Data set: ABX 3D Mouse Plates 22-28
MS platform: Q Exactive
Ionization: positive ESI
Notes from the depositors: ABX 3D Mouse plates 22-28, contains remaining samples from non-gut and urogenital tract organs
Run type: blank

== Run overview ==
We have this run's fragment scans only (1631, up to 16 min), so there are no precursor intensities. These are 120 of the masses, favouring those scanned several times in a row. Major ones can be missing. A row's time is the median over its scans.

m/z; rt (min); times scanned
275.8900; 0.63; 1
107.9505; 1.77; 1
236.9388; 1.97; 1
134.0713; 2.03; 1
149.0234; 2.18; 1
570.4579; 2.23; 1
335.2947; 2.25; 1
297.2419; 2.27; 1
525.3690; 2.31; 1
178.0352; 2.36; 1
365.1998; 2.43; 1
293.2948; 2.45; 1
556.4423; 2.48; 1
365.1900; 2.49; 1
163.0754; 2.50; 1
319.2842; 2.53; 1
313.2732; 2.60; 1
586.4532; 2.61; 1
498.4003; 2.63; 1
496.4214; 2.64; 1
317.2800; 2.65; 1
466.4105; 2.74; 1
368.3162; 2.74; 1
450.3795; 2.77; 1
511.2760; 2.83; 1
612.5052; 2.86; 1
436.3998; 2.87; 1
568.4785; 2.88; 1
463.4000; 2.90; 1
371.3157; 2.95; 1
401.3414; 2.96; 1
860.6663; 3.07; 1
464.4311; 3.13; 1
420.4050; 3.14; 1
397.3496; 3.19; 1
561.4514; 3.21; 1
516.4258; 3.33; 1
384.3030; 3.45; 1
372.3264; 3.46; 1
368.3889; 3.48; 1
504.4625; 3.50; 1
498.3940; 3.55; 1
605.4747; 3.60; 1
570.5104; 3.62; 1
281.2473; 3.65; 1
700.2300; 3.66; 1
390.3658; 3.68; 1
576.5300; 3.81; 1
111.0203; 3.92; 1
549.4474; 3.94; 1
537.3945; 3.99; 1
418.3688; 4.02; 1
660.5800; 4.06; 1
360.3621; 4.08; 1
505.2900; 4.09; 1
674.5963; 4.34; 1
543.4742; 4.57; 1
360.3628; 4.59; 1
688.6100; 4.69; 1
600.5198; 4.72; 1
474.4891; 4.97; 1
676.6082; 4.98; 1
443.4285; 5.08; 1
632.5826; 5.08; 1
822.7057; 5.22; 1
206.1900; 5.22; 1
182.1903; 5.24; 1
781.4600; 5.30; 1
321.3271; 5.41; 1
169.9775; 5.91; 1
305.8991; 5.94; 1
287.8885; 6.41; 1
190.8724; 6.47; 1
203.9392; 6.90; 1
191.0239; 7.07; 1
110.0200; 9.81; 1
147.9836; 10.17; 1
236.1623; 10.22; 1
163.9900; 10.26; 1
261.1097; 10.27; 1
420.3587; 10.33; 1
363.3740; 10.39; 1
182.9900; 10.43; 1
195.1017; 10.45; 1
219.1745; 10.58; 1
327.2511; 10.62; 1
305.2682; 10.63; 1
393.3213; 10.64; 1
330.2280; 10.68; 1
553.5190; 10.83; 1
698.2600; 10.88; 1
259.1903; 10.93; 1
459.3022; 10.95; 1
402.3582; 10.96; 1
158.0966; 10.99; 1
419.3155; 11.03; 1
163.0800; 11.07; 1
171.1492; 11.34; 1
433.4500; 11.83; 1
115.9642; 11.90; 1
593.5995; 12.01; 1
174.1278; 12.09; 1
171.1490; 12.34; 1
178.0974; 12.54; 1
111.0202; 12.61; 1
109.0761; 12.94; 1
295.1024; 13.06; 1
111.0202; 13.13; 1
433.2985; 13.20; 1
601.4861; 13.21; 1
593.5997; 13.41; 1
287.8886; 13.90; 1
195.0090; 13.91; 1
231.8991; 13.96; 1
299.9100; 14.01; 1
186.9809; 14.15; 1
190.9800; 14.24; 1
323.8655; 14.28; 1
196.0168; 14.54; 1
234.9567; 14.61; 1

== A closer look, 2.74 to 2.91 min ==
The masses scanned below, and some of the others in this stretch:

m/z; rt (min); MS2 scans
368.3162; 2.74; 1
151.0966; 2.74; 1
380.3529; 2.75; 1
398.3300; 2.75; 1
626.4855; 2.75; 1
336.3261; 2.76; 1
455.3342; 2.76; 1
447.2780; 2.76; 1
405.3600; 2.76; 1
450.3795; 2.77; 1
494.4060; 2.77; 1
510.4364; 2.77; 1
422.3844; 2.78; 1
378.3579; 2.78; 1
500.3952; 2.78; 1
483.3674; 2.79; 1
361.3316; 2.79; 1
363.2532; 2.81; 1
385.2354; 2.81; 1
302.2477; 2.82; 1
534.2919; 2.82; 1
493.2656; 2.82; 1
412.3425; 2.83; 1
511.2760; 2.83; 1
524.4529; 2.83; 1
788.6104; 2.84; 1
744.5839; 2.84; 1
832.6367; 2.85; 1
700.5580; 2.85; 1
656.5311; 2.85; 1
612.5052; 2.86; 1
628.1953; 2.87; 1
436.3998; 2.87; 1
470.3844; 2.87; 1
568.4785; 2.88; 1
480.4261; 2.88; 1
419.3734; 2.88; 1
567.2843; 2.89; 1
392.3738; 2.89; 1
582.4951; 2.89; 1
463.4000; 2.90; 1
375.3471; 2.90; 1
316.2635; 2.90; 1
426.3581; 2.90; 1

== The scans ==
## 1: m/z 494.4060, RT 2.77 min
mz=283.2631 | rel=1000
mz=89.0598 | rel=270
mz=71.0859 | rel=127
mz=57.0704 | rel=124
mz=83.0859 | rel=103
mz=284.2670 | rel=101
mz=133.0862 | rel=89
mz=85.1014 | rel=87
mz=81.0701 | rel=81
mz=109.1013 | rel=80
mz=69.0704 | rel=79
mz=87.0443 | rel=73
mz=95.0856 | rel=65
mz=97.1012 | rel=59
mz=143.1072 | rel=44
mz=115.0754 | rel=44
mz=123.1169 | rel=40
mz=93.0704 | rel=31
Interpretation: Best ion formula, uncertain: C26H56NO7+. Some main peaks are unassigned, so the spectrum may be mixed.

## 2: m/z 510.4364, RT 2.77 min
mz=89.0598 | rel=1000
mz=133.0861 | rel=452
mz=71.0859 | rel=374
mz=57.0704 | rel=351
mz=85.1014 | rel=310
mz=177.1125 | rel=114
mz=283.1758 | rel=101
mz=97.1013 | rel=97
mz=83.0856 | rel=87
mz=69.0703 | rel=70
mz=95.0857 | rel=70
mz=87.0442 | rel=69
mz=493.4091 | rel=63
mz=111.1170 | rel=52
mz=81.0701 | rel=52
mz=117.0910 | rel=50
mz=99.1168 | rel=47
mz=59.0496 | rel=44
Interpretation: Tentatively CCCCCCCCCCCCCCCOCCOCCOCCOCCOCCOCCO or a related isomer (C27H56O7, [M+NH4]+).
Annotated peaks: 57.0704: C4H9+; 59.0496: C3H7O+; 69.0703: C5H9+; 71.0859: C5H11+; 81.0701: C6H9+; 83.0856: C6H11+; 85.1014: C6H13+; 87.0442: C4H7O2+; 95.0857: C7H11+; 97.1013: C7H13+; 99.1168: C7H15+; 111.1170: C8H15+; 117.0910: C6H13O2+; 283.1758: C12H27O7+; 493.4091: C27H57O7+ (loss of NH3)

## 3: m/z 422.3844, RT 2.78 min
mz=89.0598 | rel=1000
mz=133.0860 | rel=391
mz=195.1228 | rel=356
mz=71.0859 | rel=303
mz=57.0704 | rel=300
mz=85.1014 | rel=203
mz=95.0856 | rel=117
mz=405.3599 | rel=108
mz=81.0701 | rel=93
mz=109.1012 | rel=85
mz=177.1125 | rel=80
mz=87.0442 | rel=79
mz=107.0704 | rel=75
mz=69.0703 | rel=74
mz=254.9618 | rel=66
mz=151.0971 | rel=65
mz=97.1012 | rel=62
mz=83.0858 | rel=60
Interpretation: Tentatively 2-[2-[2-(2-pentadecoxyethoxy)ethoxy]ethoxy]ethanol, CCCCCCCCCCCCCCCOCCOCCOCCOCCO or a related isomer (C23H48O5, [M+NH4]+). Likely class: Organooxygen compounds.
Annotated peaks: 57.0704: C4H9+; 69.0703: C5H9+; 71.0859: C5H11+; 81.0701: C6H9+; 83.0858: C6H11+; 85.1014: C6H13+; 87.0442: C4H7O2+; 95.0856: C7H11+; 97.1012: C7H13+; 107.0704: C4H11O3+; 109.1012: C8H13+; 151.0971: C6H15O4+; 195.1228: C8H19O5+

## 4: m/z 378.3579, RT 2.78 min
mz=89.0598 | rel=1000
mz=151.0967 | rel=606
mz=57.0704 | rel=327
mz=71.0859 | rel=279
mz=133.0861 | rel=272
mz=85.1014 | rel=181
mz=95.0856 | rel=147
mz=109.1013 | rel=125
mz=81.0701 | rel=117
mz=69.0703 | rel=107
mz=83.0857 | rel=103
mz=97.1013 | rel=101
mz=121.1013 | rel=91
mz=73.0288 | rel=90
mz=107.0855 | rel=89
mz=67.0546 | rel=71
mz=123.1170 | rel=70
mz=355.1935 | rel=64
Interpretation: Tentatively 2-[2-(2-pentadecoxyethoxy)ethoxy]ethanol, CCCCCCCCCCCCCCCOCCOCCOCCO or a related isomer (C21H44O4, [M+NH4]+). Likely class: Organooxygen compounds.
Candidates for C21H44O4 [M+NH4]+, with the chance of each: 2-[2-(2-pentadecoxyethoxy)ethoxy]ethanol, CCCCCCCCCCCCCCCOCCOCCOCCO: 0.37; none of these: 0.63
Annotated peaks: 57.0704: C4H9+; 67.0546: C5H7+; 69.0703: C5H9+; 71.0859: C5H11+; 73.0288: C3H5O2+; 81.0701: C6H9+; 83.0857: C6H11+; 85.1014: C6H13+; 95.0856: C7H11+; 97.1013: C7H13+; 107.0855: C8H11+; 109.1013: C8H13+; 121.1013: C9H13+; 123.1170: C9H15+; 151.0967: C6H15O4+

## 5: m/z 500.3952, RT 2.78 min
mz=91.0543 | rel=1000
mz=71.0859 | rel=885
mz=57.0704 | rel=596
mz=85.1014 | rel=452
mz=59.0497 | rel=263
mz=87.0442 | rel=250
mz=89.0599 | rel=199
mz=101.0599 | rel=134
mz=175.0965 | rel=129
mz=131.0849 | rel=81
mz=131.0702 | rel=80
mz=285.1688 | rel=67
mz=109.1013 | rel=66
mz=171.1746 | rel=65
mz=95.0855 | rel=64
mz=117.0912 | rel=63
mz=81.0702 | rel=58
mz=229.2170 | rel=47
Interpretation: Best ion formula, uncertain: C28H54NO6+. The call may need more than this one scan.
Annotated peaks: 57.0704: C4H9+; 59.0497: C3H7O+; 71.0859: C5H11+; 81.0702: C6H9+; 85.1014: C6H13+; 87.0442: C4H7O2+; 91.0543: C7H7+; 95.0855: C7H11+; 101.0599: C5H9O2+; 109.1013: C8H13+; 117.0912: C6H13O2+; 131.0702: C6H11O3+; 131.0849: C10H11+; 171.1746: C11H23O+; 175.0965: C8H15O4+; 229.2170: C14H29O2+; 285.1688: C15H25O5+

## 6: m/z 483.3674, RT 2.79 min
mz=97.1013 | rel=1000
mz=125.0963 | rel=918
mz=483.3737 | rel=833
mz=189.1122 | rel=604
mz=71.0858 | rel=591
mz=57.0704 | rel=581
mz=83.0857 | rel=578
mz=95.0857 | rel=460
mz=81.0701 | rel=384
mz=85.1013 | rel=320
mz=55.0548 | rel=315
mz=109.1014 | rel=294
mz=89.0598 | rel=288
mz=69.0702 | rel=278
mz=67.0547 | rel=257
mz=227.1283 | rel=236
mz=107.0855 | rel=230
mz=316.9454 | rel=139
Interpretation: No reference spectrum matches. Ranked ion formulas (unconfirmed): C28H51O6+ 0.85. If right, neutral C28H50O6, [M+H]+. If C28H51O6+: fragment formulas: 227.1283 C12H19O4+, 189.1122 C9H17O4+, 125.0963 C8H13O+, 109.1014 C8H13+, 107.0855 C8H11+, 97.1013 C7H13+, 95.0857 C7H11+, 85.1013 C6H13+, 83.0857 C6H11+, 81.0701 C6H9+, 71.0858 C5H11+, 69.0702 C5H9+, 67.0547 C5H7+, 57.0704 C4H9+, 55.0548 C4H7+.

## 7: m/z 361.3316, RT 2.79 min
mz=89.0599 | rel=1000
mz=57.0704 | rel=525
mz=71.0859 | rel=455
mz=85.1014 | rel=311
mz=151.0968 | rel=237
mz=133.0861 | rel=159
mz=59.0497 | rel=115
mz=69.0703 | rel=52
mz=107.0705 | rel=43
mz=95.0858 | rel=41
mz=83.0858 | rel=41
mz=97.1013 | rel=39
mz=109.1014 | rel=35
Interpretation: Comes out with scan 4, and the two masses fit one molecule, C21H44O4, as [M+NH4]+ there and [M+H]+ here. Tentatively 2-[2-(2-pentadecoxyethoxy)ethoxy]ethanol, CCCCCCCCCCCCCCCOCCOCCOCCO or a related isomer (C21H44O4, [M+H]+). Likely class: Organooxygen compounds.
Annotated peaks: 57.0704: C4H9+; 59.0497: C3H7O+; 69.0703: C5H9+; 71.0859: C5H11+; 83.0858: C6H11+; 85.1014: C6H13+; 95.0858: C7H11+; 107.0705: C4H11O3+; 151.0968: C6H15O4+

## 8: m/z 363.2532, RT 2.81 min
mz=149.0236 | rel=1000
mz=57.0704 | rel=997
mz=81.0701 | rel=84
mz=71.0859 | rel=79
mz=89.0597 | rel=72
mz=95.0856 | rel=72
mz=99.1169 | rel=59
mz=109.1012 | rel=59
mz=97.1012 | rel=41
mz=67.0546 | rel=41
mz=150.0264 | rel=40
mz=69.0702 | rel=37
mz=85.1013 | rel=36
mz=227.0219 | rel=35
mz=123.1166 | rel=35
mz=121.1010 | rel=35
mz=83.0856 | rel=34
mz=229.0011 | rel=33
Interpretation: Tentatively Diheptyl phthalate, CCCCCCCOC(=O)c1ccccc1C(=O)OCCCCCCC or a related isomer (C22H34O4, [M+H]+). Likely class: Benzene and substituted derivatives.
Annotated peaks: 57.0704: C4H9+; 67.0546: C5H7+; 71.0859: C5H11+; 81.0701: C6H9+; 95.0856: C7H11+; 97.1012: C7H13+; 99.1169: C7H15+; 109.1012: C8H13+; 149.0236: C8H5O3+

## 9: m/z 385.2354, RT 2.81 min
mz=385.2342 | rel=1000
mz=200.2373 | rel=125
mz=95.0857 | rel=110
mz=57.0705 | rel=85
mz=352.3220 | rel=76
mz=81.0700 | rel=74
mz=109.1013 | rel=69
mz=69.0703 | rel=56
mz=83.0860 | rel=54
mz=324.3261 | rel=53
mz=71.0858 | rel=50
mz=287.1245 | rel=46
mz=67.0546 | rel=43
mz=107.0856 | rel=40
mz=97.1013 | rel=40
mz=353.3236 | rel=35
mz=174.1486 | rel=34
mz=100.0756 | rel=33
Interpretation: Appears at about the same time as scan 8, and together they fit one molecule, C22H34O4, as [M+H]+ there and [M+Na]+ here. That would make the ion C22H34NaO4+.
Annotated peaks: 57.0705: C4H9+; 67.0546: C5H7+; 69.0703: C5H9+; 71.0858: C5H11+; 81.0700: C6H9+; 83.0860: C6H11+; 95.0857: C7H11+; 97.1013: C7H13+; 107.0856: C8H11+; 109.1013: C8H13+; 287.1245: C15H20NaO4+ (loss of C7H14); 385.2342: C22H34NaO4+ precursor

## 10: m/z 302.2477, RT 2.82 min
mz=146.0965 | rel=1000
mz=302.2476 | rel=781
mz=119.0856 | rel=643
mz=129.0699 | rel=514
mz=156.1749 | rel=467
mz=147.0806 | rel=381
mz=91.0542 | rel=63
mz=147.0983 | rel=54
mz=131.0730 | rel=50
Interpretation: The ion is C20H32NO+.
Annotated peaks: 91.0542: C7H7+; 119.0856: C9H11+; 129.0699: C10H9+; 146.0965: C10H12N+; 147.0806: C10H11O+; 156.1749: C10H22N+; 302.2476: C20H32NO+ precursor

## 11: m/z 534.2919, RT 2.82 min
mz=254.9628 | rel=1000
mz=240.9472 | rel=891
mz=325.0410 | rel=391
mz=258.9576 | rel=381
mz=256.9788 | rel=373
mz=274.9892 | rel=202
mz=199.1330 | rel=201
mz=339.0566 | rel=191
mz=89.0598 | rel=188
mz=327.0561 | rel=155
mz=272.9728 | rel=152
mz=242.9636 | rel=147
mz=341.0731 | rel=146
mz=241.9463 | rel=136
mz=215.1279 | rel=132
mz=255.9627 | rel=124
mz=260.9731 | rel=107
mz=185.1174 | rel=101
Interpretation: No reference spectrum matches. No formula scored well. By mass alone: 89.0598 C4H9O2+. Often a marker: 89.0598 (polyethylene glycol unit); isomers are possible.

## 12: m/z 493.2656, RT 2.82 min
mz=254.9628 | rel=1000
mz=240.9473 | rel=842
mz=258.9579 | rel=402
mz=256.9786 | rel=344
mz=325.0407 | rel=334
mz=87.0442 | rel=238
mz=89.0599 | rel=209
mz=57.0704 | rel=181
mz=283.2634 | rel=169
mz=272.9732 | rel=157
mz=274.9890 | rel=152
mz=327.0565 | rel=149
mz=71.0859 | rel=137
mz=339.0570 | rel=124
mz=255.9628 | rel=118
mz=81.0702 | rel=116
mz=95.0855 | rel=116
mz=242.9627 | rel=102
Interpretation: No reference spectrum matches. No formula scored well. By mass alone: 95.0855 C7H11+, 89.0599 C4H9O2+, 87.0442 C4H7O2+, 81.0702 C6H9+, 71.0859 C5H11+, 57.0704 C4H9+. Often a marker: 89.0599 (polyethylene glycol unit); isomers are possible.

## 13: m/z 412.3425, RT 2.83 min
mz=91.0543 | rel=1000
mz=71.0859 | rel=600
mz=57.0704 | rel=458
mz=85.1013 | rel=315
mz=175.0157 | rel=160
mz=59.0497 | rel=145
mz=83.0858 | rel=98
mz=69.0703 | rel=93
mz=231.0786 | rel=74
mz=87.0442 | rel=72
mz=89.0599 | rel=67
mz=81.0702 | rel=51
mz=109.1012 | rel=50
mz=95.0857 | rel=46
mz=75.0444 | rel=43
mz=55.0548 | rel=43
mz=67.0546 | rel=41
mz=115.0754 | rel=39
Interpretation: Ion C24H46NO4+, likely [M+NH4]+ of C24H42O4; structure open.
Annotated peaks: 55.0548: C4H7+; 57.0704: C4H9+; 59.0497: C3H7O+; 67.0546: C5H7+; 69.0703: C5H9+; 71.0859: C5H11+; 75.0444: C3H7O2+; 81.0702: C6H9+; 83.0858: C6H11+; 85.1013: C6H13+; 87.0442: C4H7O2+; 91.0543: C7H7+; 95.0857: C7H11+; 109.1012: C8H13+

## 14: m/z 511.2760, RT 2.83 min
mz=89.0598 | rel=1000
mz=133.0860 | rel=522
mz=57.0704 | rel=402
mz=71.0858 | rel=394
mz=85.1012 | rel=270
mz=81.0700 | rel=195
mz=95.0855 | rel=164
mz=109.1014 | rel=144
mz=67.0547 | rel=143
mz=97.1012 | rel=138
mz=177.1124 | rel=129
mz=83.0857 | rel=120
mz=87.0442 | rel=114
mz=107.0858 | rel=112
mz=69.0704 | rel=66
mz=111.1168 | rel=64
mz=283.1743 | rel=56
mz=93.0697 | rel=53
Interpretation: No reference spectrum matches. Ranked ion formulas (unconfirmed): C23H43O12+ 0.62. If right, neutral C23H42O12, [M+H]+. If C23H43O12+: peaks explained: 283.1743 C12H27O7+, 177.1124 C8H17O4+, 133.0860 C6H13O3+, 111.1168 C8H15+, 109.1014 C8H13+, 107.0858 C8H11+, 97.1012 C7H13+, 95.0855 C7H11+, 93.0697 C7H9+, 89.0598 C4H9O2+, 87.0442 C4H7O2+, 85.1012 C6H13+, 83.0857 C6H11+, 81.0700 C6H9+, 71.0858 C5H11+, 69.0704 C5H9+, 67.0547 C5H7+, 57.0704 C4H9+.

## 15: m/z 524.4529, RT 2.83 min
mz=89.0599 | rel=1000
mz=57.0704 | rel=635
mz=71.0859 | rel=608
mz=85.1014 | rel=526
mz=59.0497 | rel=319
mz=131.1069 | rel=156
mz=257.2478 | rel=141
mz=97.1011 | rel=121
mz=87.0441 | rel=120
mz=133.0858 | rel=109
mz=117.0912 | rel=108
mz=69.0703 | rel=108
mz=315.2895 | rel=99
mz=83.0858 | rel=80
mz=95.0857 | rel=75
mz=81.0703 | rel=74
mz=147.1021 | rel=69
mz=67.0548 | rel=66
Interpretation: Ion C28H62NO7+, likely [M+NH4]+ of C28H58O7; structure open.
Candidates for C28H58O7 [M+NH4]+, with the chance of each: CCCCCCCCCCCCCCCCOCCOCCOCCOCCOCCOCCO: 0.49; none of these: 0.51
Annotated peaks: 57.0704: C4H9+; 59.0497: C3H7O+; 67.0548: C5H7+; 69.0703: C5H9+; 71.0859: C5H11+; 81.0703: C6H9+; 83.0858: C6H11+; 85.1014: C6H13+; 87.0441: C4H7O2+; 95.0857: C7H11+; 97.1011: C7H13+; 117.0912: C6H13O2+; 131.1069: C7H15O2+; 147.1021: C7H15O3+; 257.2478: C16H33O2+

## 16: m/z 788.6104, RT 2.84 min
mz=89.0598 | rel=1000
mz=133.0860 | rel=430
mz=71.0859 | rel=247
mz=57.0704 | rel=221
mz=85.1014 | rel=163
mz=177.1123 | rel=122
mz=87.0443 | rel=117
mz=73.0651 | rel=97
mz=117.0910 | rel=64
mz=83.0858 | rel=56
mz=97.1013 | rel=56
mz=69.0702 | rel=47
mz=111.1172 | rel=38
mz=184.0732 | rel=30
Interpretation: Ion C40H86NO13+, likely [M+NH4]+ of C40H82O13; structure open. Likely class: Organooxygen compounds.
Annotated peaks: 57.0704: C4H9+; 69.0702: C5H9+; 71.0859: C5H11+; 73.0651: C4H9O+; 83.0858: C6H11+; 85.1014: C6H13+; 87.0443: C4H7O2+; 89.0598: C4H9O2+; 97.1013: C7H13+; 117.0910: C6H13O2+; 133.0860: C6H13O3+; 177.1123: C8H17O4+

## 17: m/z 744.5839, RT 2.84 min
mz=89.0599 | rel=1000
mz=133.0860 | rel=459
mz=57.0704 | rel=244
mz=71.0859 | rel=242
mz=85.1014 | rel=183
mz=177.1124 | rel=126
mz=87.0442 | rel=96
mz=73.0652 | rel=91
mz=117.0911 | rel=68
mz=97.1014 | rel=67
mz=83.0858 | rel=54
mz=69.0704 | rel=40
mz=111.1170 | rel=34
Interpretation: Ion C38H82NO12+, likely [M+NH4]+ of C38H78O12; structure open. Likely class: Organooxygen compounds.
Candidates for C38H78O12 [M+NH4]+, with the chance of each: CCCCCCCCCCCCCCCCOCCOCCOCCOCCOCCOCCOCCOCCOCCOCCOCCO: 0.44; none of these: 0.56
Annotated peaks: 57.0704: C4H9+; 69.0704: C5H9+; 71.0859: C5H11+; 73.0652: C4H9O+; 83.0858: C6H11+; 85.1014: C6H13+; 87.0442: C4H7O2+; 89.0599: C4H9O2+; 97.1014: C7H13+; 117.0911: C6H13O2+; 133.0860: C6H13O3+; 177.1124: C8H17O4+

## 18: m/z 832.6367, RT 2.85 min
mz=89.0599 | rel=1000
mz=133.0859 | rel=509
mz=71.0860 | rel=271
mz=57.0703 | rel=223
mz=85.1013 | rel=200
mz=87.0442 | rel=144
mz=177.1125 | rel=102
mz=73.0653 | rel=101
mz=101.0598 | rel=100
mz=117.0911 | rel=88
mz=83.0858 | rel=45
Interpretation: Tentatively CCCCCCCCCCCCCCCCOCCOCCOCCOCCOCCOCCOCCOCCOCCOCCOCCOCCOCCO or a related isomer (C42H86O14, [M+NH4]+). Likely class: Organooxygen compounds.
Annotated peaks: 57.0703: C4H9+; 71.0860: C5H11+; 73.0653: C4H9O+; 83.0858: C6H11+; 85.1013: C6H13+; 87.0442: C4H7O2+; 89.0599: C4H9O2+; 101.0598: C5H9O2+; 117.0911: C6H13O2+; 133.0859: C6H13O3+; 177.1125: C8H17O4+

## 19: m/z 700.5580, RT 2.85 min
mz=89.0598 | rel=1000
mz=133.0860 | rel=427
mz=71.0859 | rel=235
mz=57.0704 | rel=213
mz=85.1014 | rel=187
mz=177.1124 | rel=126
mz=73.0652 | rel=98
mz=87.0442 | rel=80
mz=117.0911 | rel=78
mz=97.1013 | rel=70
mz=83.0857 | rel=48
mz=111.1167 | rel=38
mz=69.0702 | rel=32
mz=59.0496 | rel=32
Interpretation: Tentatively CCCCCCCCCCCCCCCCOCCOCCOCCOCCOCCOCCOCCOCCOCCOCCO or a related isomer (C36H74O11, [M+NH4]+). Likely class: Organooxygen compounds.
Candidates for C36H74O11 [M+NH4]+, with the chance of each: CCCCCCCCCCCCCCCCOCCOCCOCCOCCOCCOCCOCCOCCOCCOCCO: 0.40; none of these: 0.60
Annotated peaks: 57.0704: C4H9+; 71.0859: C5H11+; 73.0652: C4H9O+; 83.0857: C6H11+; 85.1014: C6H13+; 87.0442: C4H7O2+; 89.0598: C4H9O2+; 97.1013: C7H13+; 117.0911: C6H13O2+; 133.0860: C6H13O3+; 177.1124: C8H17O4+

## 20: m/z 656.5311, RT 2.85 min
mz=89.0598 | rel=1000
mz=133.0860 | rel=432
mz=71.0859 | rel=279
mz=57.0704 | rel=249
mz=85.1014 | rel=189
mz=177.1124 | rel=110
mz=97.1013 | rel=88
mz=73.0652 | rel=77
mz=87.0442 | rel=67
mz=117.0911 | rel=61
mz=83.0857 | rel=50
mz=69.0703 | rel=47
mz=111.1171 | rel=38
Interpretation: [M+NH4]+ of C34H70O10; probably CCCCCCCCCCCCCCCCOCCOCCOCCOCCOCCOCCOCCOCCOCCO or a near isomer. Likely class: Organooxygen compounds.
Annotated peaks: 57.0704: C4H9+; 69.0703: C5H9+; 71.0859: C5H11+; 73.0652: C4H9O+; 83.0857: C6H11+; 85.1014: C6H13+; 87.0442: C4H7O2+; 97.1013: C7H13+; 117.0911: C6H13O2+

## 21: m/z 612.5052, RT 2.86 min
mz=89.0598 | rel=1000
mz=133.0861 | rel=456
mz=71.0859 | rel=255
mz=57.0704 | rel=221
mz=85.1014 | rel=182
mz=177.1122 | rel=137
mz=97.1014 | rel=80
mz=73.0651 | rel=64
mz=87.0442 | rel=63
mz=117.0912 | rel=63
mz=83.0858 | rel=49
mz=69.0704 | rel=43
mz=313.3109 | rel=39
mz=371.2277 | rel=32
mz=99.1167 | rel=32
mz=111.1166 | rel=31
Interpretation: Tentatively CCCCCCCCCCCCOCCOCCOCCOCCOCCOCCOCCOCCOCCCC or a related isomer (C32H66O9, [M+NH4]+). Likely class: Organooxygen compounds.
Annotated peaks: 57.0704: C4H9+; 69.0704: C5H9+; 71.0859: C5H11+; 73.0651: C4H9O+; 83.0858: C6H11+; 85.1014: C6H13+; 87.0442: C4H7O2+; 97.1014: C7H13+; 117.0912: C6H13O2+

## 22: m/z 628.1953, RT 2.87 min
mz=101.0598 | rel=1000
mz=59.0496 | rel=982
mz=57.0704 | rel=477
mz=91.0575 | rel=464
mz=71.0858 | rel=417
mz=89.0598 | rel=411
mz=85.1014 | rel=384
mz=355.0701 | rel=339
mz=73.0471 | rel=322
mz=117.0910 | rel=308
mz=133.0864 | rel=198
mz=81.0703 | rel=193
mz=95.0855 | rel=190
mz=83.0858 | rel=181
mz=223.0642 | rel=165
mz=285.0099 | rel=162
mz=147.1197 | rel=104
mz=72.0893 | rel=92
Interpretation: Reads as siloxane background ion. This scan alone may not settle the call.

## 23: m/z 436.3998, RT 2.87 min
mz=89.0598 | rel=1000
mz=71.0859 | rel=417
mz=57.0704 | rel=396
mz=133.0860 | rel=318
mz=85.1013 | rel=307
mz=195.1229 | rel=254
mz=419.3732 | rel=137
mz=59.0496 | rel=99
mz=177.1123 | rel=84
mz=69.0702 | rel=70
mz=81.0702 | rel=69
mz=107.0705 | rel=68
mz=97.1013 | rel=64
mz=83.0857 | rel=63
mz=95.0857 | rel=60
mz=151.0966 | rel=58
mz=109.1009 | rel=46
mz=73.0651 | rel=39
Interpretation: Ion C24H54NO5+, likely [M+NH4]+ of C24H50O5; structure open. Likely class: Organooxygen compounds.
Candidates for C24H50O5 [M+NH4]+, with the chance of each: 2-[2-[2-(2-hexadecoxyethoxy)ethoxy]ethoxy]ethanol, CCCCCCCCCCCCCCCCOCCOCCOCCOCCO: 0.49; none of these: 0.51
Annotated peaks: 57.0704: C4H9+; 59.0496: C3H7O+; 69.0702: C5H9+; 71.0859: C5H11+; 81.0702: C6H9+; 83.0857: C6H11+; 85.1013: C6H13+; 95.0857: C7H11+; 97.1013: C7H13+; 107.0705: C4H11O3+; 109.1009: C8H13+; 151.0966: C6H15O4+; 195.1229: C8H19O5+; 419.3732: C24H51O5+ (loss of NH3)

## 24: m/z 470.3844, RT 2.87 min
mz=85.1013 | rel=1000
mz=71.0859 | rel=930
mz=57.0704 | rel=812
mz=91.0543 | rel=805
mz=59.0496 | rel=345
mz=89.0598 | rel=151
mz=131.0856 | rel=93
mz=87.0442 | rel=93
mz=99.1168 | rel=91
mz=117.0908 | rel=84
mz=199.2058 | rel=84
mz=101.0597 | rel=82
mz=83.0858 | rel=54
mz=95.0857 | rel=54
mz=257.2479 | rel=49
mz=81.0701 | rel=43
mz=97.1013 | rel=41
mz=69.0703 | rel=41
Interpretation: Level 4: C27H52NO5+.
Annotated peaks: 57.0704: C4H9+; 59.0496: C3H7O+; 69.0703: C5H9+; 71.0859: C5H11+; 81.0701: C6H9+; 83.0858: C6H11+; 85.1013: C6H13+; 87.0442: C4H7O2+; 91.0543: C7H7+; 95.0857: C7H11+; 97.1013: C7H13+; 99.1168: C7H15+; 101.0597: C5H9O2+; 117.0908: C6H13O2+; 131.0856: C10H11+; 199.2058: C13H27O+; 257.2479: C16H33O2+

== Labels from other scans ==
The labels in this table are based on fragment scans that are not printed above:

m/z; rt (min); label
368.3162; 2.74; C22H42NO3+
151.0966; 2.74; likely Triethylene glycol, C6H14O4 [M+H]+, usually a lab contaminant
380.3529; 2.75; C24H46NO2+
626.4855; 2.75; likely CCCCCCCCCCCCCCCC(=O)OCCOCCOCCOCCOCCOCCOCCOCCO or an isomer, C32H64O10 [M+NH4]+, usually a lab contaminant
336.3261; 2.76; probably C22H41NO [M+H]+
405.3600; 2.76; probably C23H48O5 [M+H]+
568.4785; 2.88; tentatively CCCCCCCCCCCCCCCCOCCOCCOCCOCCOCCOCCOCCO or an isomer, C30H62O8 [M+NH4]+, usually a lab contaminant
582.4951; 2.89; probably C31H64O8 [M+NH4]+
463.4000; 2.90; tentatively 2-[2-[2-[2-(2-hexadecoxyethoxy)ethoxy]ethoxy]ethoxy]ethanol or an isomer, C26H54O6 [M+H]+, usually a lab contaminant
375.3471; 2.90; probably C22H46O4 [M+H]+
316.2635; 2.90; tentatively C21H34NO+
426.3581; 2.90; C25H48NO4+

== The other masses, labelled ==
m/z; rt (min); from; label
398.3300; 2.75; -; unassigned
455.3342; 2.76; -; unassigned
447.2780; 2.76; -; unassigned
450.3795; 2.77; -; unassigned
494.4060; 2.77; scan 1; tentatively C26H56NO7+ (the spectrum may be mixed)
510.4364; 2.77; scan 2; tentatively CCCCCCCCCCCCCCCOCCOCCOCCOCCOCCOCCO or an isomer, C27H56O7 [M+NH4]+, usually a lab contaminant
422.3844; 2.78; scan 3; tentatively 2-[2-[2-(2-pentadecoxyethoxy)ethoxy]ethoxy]ethanol or an isomer, C23H48O5 [M+NH4]+, usually a lab contaminant
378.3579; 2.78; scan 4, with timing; probably [M+NH4]+ of the molecule that gives 361.3316 (tentatively 2-[2-(2-pentadecoxyethoxy)ethoxy]ethanol or an isomer), usually a lab contaminant
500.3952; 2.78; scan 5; tentatively C28H54NO6+
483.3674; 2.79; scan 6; unassigned
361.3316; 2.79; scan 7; tentatively 2-[2-(2-pentadecoxyethoxy)ethoxy]ethanol or an isomer, C21H44O4 [M+H]+, usually a lab contaminant
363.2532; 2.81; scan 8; tentatively Diheptyl phthalate or an isomer, C22H34O4 [M+H]+, usually a lab contaminant
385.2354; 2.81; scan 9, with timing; probably [M+Na]+ of the molecule that gives 363.2532 (tentatively Diheptyl phthalate or an isomer), usually a lab contaminant
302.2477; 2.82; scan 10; C20H32NO+
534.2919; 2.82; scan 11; unassigned
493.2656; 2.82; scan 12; unassigned
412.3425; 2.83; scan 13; probably C24H42O4 [M+NH4]+
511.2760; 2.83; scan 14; unassigned
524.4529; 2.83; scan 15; probably C28H58O7 [M+NH4]+, in a PEG-type series, so probably a contaminant
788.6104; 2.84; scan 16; probably C40H82O13 [M+NH4]+, in a PEG-type series, so probably a contaminant
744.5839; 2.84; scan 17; probably C38H78O12 [M+NH4]+, in a PEG-type series, so probably a contaminant
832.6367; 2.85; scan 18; tentatively CCCCCCCCCCCCCCCCOCCOCCOCCOCCOCCOCCOCCOCCOCCOCCOCCOCCOCCO or an isomer, C42H86O14 [M+NH4]+, usually a lab contaminant
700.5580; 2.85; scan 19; tentatively CCCCCCCCCCCCCCCCOCCOCCOCCOCCOCCOCCOCCOCCOCCOCCO or an isomer, C36H74O11 [M+NH4]+, usually a lab contaminant
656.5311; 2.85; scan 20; likely CCCCCCCCCCCCCCCCOCCOCCOCCOCCOCCOCCOCCOCCOCCO or an isomer, C34H70O10 [M+NH4]+, usually a lab contaminant
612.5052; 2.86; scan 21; tentatively CCCCCCCCCCCCOCCOCCOCCOCCOCCOCCOCCOCCOCCCC or an isomer, C32H66O9 [M+NH4]+, usually a lab contaminant
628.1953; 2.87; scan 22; probably a siloxane background ion
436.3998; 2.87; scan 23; probably C24H50O5 [M+NH4]+, in a PEG-type series, so probably a contaminant
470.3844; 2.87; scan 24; C27H52NO5+
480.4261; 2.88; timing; probably [M+NH4]+ of the molecule that gives 463.4000 (C26H54O6), usually a lab contaminant
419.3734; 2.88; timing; probably [M+H]+ of the molecule that gives 436.3998 (C24H50O5), in a PEG-type series, so probably a contaminant
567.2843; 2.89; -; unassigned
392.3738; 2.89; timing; probably [M+NH4]+ of the molecule that gives 375.3471 (C22H46O4)

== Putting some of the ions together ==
- At 2.79 min, 2 masses probably come from one molecule, tentatively 2-[2-(2-pentadecoxyethoxy)ethoxy]ethanol or an isomer (C21H44O4), usually a lab contaminant: 361.3316 [M+H]+ and 378.3579 [M+NH4]+.
- At 2.81 min, 2 masses probably come from one molecule, tentatively Diheptyl phthalate or an isomer (C22H34O4), usually a lab contaminant: 363.2532 [M+H]+ and 385.2354 [M+Na]+.
- At 2.87 min, 2 masses probably come from one molecule, C24H50O5, in a PEG-type series, so probably a contaminant: 436.3998 [M+NH4]+ and 419.3734 [M+H]+.
- At 2.90 min, 2 masses probably come from one molecule, tentatively 2-[2-[2-[2-(2-hexadecoxyethoxy)ethoxy]ethoxy]ethoxy]ethanol or an isomer (C26H54O6), usually a lab contaminant: 463.4000 [M+H]+ and 480.4261 [M+NH4]+.
- At 2.90 min, 2 masses probably come from one molecule, C22H46O4: 375.3471 [M+H]+ and 392.3738 [M+NH4]+.